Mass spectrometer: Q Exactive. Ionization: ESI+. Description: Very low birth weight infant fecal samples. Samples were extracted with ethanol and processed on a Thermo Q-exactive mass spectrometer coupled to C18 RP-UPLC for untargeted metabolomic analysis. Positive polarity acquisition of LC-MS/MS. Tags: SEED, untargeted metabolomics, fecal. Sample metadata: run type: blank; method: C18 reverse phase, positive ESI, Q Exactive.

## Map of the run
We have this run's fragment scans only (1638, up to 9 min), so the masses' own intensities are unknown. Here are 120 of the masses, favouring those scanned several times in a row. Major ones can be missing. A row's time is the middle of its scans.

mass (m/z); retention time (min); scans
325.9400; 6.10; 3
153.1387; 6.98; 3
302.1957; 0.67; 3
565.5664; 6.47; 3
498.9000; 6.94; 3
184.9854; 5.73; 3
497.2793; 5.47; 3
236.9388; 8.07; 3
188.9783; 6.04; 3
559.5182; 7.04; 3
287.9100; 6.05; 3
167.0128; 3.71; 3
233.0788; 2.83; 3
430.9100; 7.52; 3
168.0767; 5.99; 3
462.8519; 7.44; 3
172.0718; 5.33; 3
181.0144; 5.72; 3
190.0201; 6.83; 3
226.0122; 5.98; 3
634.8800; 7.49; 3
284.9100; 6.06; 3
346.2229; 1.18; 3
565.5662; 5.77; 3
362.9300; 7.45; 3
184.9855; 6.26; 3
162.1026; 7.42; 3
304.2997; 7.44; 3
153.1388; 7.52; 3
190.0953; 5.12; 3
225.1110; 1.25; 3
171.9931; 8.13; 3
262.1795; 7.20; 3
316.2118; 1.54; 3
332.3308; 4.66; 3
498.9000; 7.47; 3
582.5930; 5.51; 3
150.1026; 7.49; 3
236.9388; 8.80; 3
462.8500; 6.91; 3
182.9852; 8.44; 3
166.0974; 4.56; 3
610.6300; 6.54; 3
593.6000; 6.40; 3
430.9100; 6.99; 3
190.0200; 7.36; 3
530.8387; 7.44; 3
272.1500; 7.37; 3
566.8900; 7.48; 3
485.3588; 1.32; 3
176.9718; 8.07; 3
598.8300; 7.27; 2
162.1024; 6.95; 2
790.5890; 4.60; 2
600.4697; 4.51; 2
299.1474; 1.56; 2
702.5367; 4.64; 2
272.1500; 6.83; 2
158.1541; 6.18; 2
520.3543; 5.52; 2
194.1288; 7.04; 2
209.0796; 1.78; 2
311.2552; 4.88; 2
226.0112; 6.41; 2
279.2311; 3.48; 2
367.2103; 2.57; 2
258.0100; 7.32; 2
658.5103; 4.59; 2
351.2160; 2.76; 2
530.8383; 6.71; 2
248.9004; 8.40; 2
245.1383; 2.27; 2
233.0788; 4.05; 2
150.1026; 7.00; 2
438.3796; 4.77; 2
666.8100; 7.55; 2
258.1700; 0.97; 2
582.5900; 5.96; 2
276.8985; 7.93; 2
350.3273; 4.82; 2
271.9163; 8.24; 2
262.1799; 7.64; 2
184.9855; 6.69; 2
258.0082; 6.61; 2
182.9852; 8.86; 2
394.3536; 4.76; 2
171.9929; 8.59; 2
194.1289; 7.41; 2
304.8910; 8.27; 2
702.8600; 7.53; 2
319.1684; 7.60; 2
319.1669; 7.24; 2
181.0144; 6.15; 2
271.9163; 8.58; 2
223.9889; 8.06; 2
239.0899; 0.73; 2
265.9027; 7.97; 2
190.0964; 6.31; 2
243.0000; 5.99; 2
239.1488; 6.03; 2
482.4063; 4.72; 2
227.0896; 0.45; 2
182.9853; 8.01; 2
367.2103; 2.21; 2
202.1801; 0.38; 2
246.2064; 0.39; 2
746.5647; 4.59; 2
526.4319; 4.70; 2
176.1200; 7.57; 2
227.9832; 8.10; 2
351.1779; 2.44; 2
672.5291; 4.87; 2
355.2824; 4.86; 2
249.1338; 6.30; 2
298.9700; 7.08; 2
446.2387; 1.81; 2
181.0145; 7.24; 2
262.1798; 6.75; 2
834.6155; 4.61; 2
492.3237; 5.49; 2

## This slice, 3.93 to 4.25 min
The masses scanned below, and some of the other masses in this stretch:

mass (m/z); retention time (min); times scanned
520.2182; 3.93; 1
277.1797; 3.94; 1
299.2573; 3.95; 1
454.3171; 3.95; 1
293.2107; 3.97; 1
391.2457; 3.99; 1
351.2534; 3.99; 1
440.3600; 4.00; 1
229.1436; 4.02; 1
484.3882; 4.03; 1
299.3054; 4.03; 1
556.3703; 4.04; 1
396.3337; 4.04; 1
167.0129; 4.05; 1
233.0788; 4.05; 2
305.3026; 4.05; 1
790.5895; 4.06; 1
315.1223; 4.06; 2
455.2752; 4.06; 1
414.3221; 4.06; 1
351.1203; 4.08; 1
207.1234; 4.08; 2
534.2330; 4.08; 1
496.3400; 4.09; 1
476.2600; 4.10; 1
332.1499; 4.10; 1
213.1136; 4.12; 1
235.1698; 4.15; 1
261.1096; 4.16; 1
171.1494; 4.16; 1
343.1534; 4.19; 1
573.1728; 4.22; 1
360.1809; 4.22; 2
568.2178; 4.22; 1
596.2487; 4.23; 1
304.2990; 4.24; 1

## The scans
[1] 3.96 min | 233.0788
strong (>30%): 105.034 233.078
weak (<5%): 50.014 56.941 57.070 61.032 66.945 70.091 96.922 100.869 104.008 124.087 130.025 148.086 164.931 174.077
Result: Tentative composition C11H14NaO4+. (p = 0.61).
Peaks:
  233.078 precursor
  105.034 C7H5O+
  57.070 C4H9+
Chance of each structure for C11H14O4 [M+Na]+:
  11% 2-(2-Hydroxyethoxy)ethyl benzoate, O=C(OCCOCCO)c1ccccc1
  89% other

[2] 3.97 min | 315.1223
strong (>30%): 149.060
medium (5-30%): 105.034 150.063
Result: Likely Diethylene glycol dibenzoate, O=C(OCCOCCOC(=O)c1ccccc1)c1ccccc1 (C18H18O5, [M+H]+). (p = 0.84).
Peaks:
  149.060 C9H9O2+
  105.034 C7H5O+ benzoyl
Chance of each structure for C18H18O5 [M+H]+:
  84% Diethylene glycol dibenzoate, O=C(OCCOCCOC(=O)c1ccccc1)c1ccccc1
  16% other

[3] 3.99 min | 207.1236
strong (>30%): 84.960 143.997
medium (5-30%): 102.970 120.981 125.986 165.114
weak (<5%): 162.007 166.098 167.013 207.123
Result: Tentative composition C10H15N4O+. The call may need more than this one scan. Some main peaks are unassigned, so the spectrum may be mixed.

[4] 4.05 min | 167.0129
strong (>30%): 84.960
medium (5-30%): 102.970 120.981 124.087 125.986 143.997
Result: Likely calcium adduct ion: CaC5H7N2O2+. (p = 0.89)

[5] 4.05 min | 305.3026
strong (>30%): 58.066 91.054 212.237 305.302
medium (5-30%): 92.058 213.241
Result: Tentatively Benzododecinium, CCCCCCCCCCCC[N+](C)(C)Cc1ccccc1 or a related isomer (C21H38N, [M]+). What was isolated is the M+1 isotope of that ion. (p = 0.70)

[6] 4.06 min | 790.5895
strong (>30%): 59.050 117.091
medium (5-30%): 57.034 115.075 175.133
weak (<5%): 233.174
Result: Likely CC(O)COC(C)COC(C)COC(C)COC(C)COC(C)COC(C)COC(C)COC(C)COC(C)COC(C)COC(C)COC(C)CO (C39H80O14, [M+NH4]+). (p = 0.77).
Peaks:
  175.133 C9H19O3+
  117.091 C6H13O2+
  115.075 C6H11O2+
  59.050 C3H7O+
  57.034 C3H5O+
Chance of each structure for C39H80O14 [M+NH4]+:
  77% CC(O)COC(C)COC(C)COC(C)COC(C)COC(C)COC(C)COC(C)COC(C)COC(C)COC(C)COC(C)COC(C)CO
  23% other

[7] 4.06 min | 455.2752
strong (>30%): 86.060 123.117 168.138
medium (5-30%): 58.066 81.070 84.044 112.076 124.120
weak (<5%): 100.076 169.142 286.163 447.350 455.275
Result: By mass alone: 123.117 C9H15+, 86.060 C4H8NO+, 84.044 C4H6NO+, 81.070 C6H9+, 58.066 C3H8N+. Ranked ion formulas (unconfirmed): C23H39N2O7+ 0.21. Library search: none.

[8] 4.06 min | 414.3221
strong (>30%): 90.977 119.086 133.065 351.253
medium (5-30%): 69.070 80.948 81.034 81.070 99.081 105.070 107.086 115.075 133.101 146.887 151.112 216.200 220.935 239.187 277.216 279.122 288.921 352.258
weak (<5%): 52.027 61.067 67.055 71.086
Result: Tentative composition C23H44NO5+. This scan alone may not settle the call. (p = 0.89).
Peaks:
  351.253 C21H35O4+
  151.112 C10H15O+
  133.101 C10H13+
  133.065 C9H9O+
  119.086 C9H11+
  115.075 C6H11O2+
  107.086 C8H11+
  105.070 C8H9+
  99.081 C6H11O+
  81.070 C6H9+
  81.034 C5H5O+
  71.086 C5H11+
  69.070 C5H9+
  67.055 C5H7+

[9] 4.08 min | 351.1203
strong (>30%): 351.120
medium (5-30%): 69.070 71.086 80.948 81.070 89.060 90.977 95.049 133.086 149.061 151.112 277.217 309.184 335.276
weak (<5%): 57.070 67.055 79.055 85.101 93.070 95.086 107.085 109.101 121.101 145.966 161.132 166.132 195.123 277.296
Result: Ion formula C19H20NaO5+; adduct and structure open. (p = 0.98). Class: Benzene and substituted derivatives. This ion alone may not settle the call.
Peaks:
  351.120 precursor
  161.132 C12H17+
  151.112 C10H15O+
  149.061 C9H9O2+
  121.101 C9H13+
  109.101 C8H13+
  107.085 C8H11+
  95.086 C7H11+
  95.049 C6H7O+
  93.070 C7H9+
  85.101 C6H13+
  81.070 C6H9+
  79.055 C6H7+
  71.086 C5H11+
  69.070 C5H9+
  67.055 C5H7+
  57.070 C4H9+

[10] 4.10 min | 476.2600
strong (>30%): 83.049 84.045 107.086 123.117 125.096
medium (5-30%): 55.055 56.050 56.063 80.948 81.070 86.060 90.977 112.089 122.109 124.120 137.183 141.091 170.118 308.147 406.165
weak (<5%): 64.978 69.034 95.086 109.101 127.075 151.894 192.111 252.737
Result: Tentative composition C21H38N3O9+. This ion alone may not settle the call. (p = 0.67).
Peaks:
  170.118 C9H16NO2+
  141.091 C8H13O2+
  127.075 C7H11O2+
  125.096 C8H13O+
  123.117 C9H15+
  109.101 C8H13+
  107.086 C8H11+
  95.086 C7H11+
  86.060 C4H8NO+
  84.045 C4H6NO+
  83.049 C5H7O+
  81.070 C6H9+
  69.034 C4H5O+
  56.050 C3H6N+
  55.055 C4H7+

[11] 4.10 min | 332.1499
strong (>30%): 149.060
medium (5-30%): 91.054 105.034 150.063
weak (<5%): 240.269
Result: [M+NH4]+ of C18H18O5; best candidate, uncertain: Diethylene glycol dibenzoate, O=C(OCCOCCOC(=O)c1ccccc1)c1ccccc1. (p = 0.70). Class: Benzene and substituted derivatives.
Peaks:
  149.060 C9H9O2+
  105.034 C7H5O+
  91.054 C7H7+
Chance of each structure for C18H18O5 [M+NH4]+:
  70% Diethylene glycol dibenzoate, O=C(OCCOCCOC(=O)c1ccccc1)c1ccccc1
  30% other

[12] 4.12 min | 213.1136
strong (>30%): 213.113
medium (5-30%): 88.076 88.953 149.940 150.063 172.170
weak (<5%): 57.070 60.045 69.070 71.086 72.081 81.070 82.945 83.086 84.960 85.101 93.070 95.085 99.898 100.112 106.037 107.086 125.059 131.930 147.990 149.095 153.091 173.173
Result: Tentative composition C11H17O4+. The call may need more than this one scan.

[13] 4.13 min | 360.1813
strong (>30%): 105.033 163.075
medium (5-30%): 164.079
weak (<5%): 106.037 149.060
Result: [M+NH4]+ of C20H22O5; best candidate, uncertain: Di(propylene glycol) dibenzoate, CC(COCC(C)OC(=O)c1ccccc1)OC(=O)c1ccccc1. (p = 0.62).
Peaks:
  163.075 C10H11O2+
  105.033 C7H5O+
Chance of each structure for C20H22O5 [M+NH4]+:
  62% Di(propylene glycol) dibenzoate, CC(COCC(C)OC(=O)c1ccccc1)OC(=O)c1ccccc1
  14% 2-(2-benzoyloxypropoxy)propyl benzoate, CC(COC(=O)c1ccccc1)OCC(C)OC(=O)c1ccccc1
  6% 2-(1-benzoyloxypropan-2-yloxy)propyl benzoate, CC(COC(=O)c1ccccc1)OC(C)COC(=O)c1ccccc1
  4% 3-(3-benzoyloxypropoxy)propyl benzoate, O=C(OCCCOCCCOC(=O)c1ccccc1)c1ccccc1
  14% other

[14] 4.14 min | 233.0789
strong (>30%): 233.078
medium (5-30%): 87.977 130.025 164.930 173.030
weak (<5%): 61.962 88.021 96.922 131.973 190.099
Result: Tentative composition C11H14NaO4+. Possibly formed in the source.

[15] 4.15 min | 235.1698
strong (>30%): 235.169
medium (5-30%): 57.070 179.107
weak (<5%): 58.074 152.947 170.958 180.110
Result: Likely 3,5-Ditert-butyl-4-hydroxybenzaldehyde, CC(C)(C)c1cc(C=O)cc(C(C)(C)C)c1O (C15H22O2, [M+H]+). (p = 0.87).
Peaks:
  235.169 precursor
  179.107 C11H15O2+ (C4H8 lost)
  57.070 C4H9+
Chance of each structure for C15H22O2 [M+H]+:
  87% 3,5-Ditert-butyl-4-hydroxybenzaldehyde, CC(C)(C)c1cc(C=O)cc(C(C)(C)C)c1O
  6% 3,5-Di-tert-butylsalicylaldehyde, CC(C)(C)c1cc(C=O)c(O)c(C(C)(C)C)c1
  7% other

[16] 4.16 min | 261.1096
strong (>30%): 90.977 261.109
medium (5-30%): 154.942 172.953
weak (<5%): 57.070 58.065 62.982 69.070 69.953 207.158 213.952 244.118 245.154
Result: Likely inorganic or metal-containing ion. (p = 0.80)

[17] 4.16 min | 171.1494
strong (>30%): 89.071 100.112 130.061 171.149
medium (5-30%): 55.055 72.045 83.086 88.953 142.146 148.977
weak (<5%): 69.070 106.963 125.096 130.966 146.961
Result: Ion C9H19N2O+, likely [M+H]+ of C9H18N2O; structure open.

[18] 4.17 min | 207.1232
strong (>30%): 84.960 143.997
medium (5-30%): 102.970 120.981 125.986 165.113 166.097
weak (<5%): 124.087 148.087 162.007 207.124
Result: Tentative composition C10H15N4O+. This ion alone may not settle the call. Some main peaks are unassigned, so the spectrum may be mixed.

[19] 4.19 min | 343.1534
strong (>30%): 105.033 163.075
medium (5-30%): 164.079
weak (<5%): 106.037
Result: [M+H]+ of C20H22O5; best candidate, uncertain: Di(propylene glycol) dibenzoate, CC(COCC(C)OC(=O)c1ccccc1)OC(=O)c1ccccc1. (p = 0.61).
Peaks:
  163.075 C10H11O2+
  105.033 C7H5O+
Chance of each structure for C20H22O5 [M+H]+:
  61% Di(propylene glycol) dibenzoate, CC(COCC(C)OC(=O)c1ccccc1)OC(=O)c1ccccc1
  11% 2-(2-benzoyloxypropoxy)propyl benzoate, CC(COC(=O)c1ccccc1)OCC(C)OC(=O)c1ccccc1
  10% 3-(3-benzoyloxypropoxy)propyl benzoate, O=C(OCCCOCCCOC(=O)c1ccccc1)c1ccccc1
  9% 2-(1-benzoyloxypropan-2-yloxy)propyl benzoate, CC(COC(=O)c1ccccc1)OC(C)COC(=O)c1ccccc1
  9% other

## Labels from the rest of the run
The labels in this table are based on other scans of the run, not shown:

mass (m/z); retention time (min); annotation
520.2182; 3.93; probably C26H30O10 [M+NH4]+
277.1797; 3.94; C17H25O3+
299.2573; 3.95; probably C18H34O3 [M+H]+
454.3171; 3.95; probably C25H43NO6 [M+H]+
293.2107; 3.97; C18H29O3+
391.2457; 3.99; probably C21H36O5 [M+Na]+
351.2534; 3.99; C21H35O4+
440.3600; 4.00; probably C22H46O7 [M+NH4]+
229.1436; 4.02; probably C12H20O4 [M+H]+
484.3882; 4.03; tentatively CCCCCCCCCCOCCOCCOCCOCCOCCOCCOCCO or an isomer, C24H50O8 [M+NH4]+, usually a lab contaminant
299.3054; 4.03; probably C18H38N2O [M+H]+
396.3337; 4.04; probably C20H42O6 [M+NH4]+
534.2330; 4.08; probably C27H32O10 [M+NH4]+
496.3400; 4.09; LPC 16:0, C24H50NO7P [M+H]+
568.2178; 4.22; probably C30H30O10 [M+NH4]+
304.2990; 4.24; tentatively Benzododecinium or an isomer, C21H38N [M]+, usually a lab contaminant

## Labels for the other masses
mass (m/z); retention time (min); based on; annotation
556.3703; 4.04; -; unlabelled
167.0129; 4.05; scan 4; probably a calcium adduct ion
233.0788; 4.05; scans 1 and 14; tentatively C11H14NaO4+
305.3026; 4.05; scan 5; perhaps an isotope peak of C21H38N+
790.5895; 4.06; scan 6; likely CC(O)COC(C)COC(C)COC(C)COC(C)COC(C)COC(C)COC(C)COC(C)COC(C)COC(C)COC(C)COC(C)CO, C39H80O14 [M+NH4]+, usually a lab contaminant
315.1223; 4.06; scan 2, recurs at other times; likely Diethylene glycol dibenzoate, C18H18O5 [M+H]+, usually a lab contaminant (perhaps background, or a peak's tail)
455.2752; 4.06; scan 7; unlabelled
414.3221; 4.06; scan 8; tentatively C23H44NO5+
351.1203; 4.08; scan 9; probably C19H20NaO5+
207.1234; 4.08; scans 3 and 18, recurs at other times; tentatively C10H15N4O+ (the spectrum may be mixed) (perhaps background, or a peak's tail)
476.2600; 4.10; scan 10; tentatively C21H38N3O9+
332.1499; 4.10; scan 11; tentatively Diethylene glycol dibenzoate, C18H18O5 [M+NH4]+, usually a lab contaminant
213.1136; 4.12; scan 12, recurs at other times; tentatively C11H17O4+ (perhaps background, or a peak's tail)
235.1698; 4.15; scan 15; likely 3,5-Ditert-butyl-4-hydroxybenzaldehyde, C15H22O2 [M+H]+, usually a lab contaminant
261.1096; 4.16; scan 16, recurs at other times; probably an inorganic or metal-containing ion (perhaps background, or a peak's tail)
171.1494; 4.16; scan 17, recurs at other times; probably C9H18N2O [M+H]+ (perhaps background, or a peak's tail)
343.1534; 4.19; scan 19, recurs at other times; tentatively Di(propylene glycol) dibenzoate, C20H22O5 [M+H]+, usually a lab contaminant (perhaps background, or a peak's tail)
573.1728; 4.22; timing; probably [M+Na]+ of the molecule that gives 568.2178 (C30H30O10)
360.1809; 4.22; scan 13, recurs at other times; tentatively Di(propylene glycol) dibenzoate, C20H22O5 [M+NH4]+, usually a lab contaminant (perhaps background, or a peak's tail)
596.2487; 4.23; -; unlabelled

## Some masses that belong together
- At 4.22 min, 2 masses probably come from one molecule, C30H30O10: 568.2178 [M+NH4]+ and 573.1728 [M+Na]+.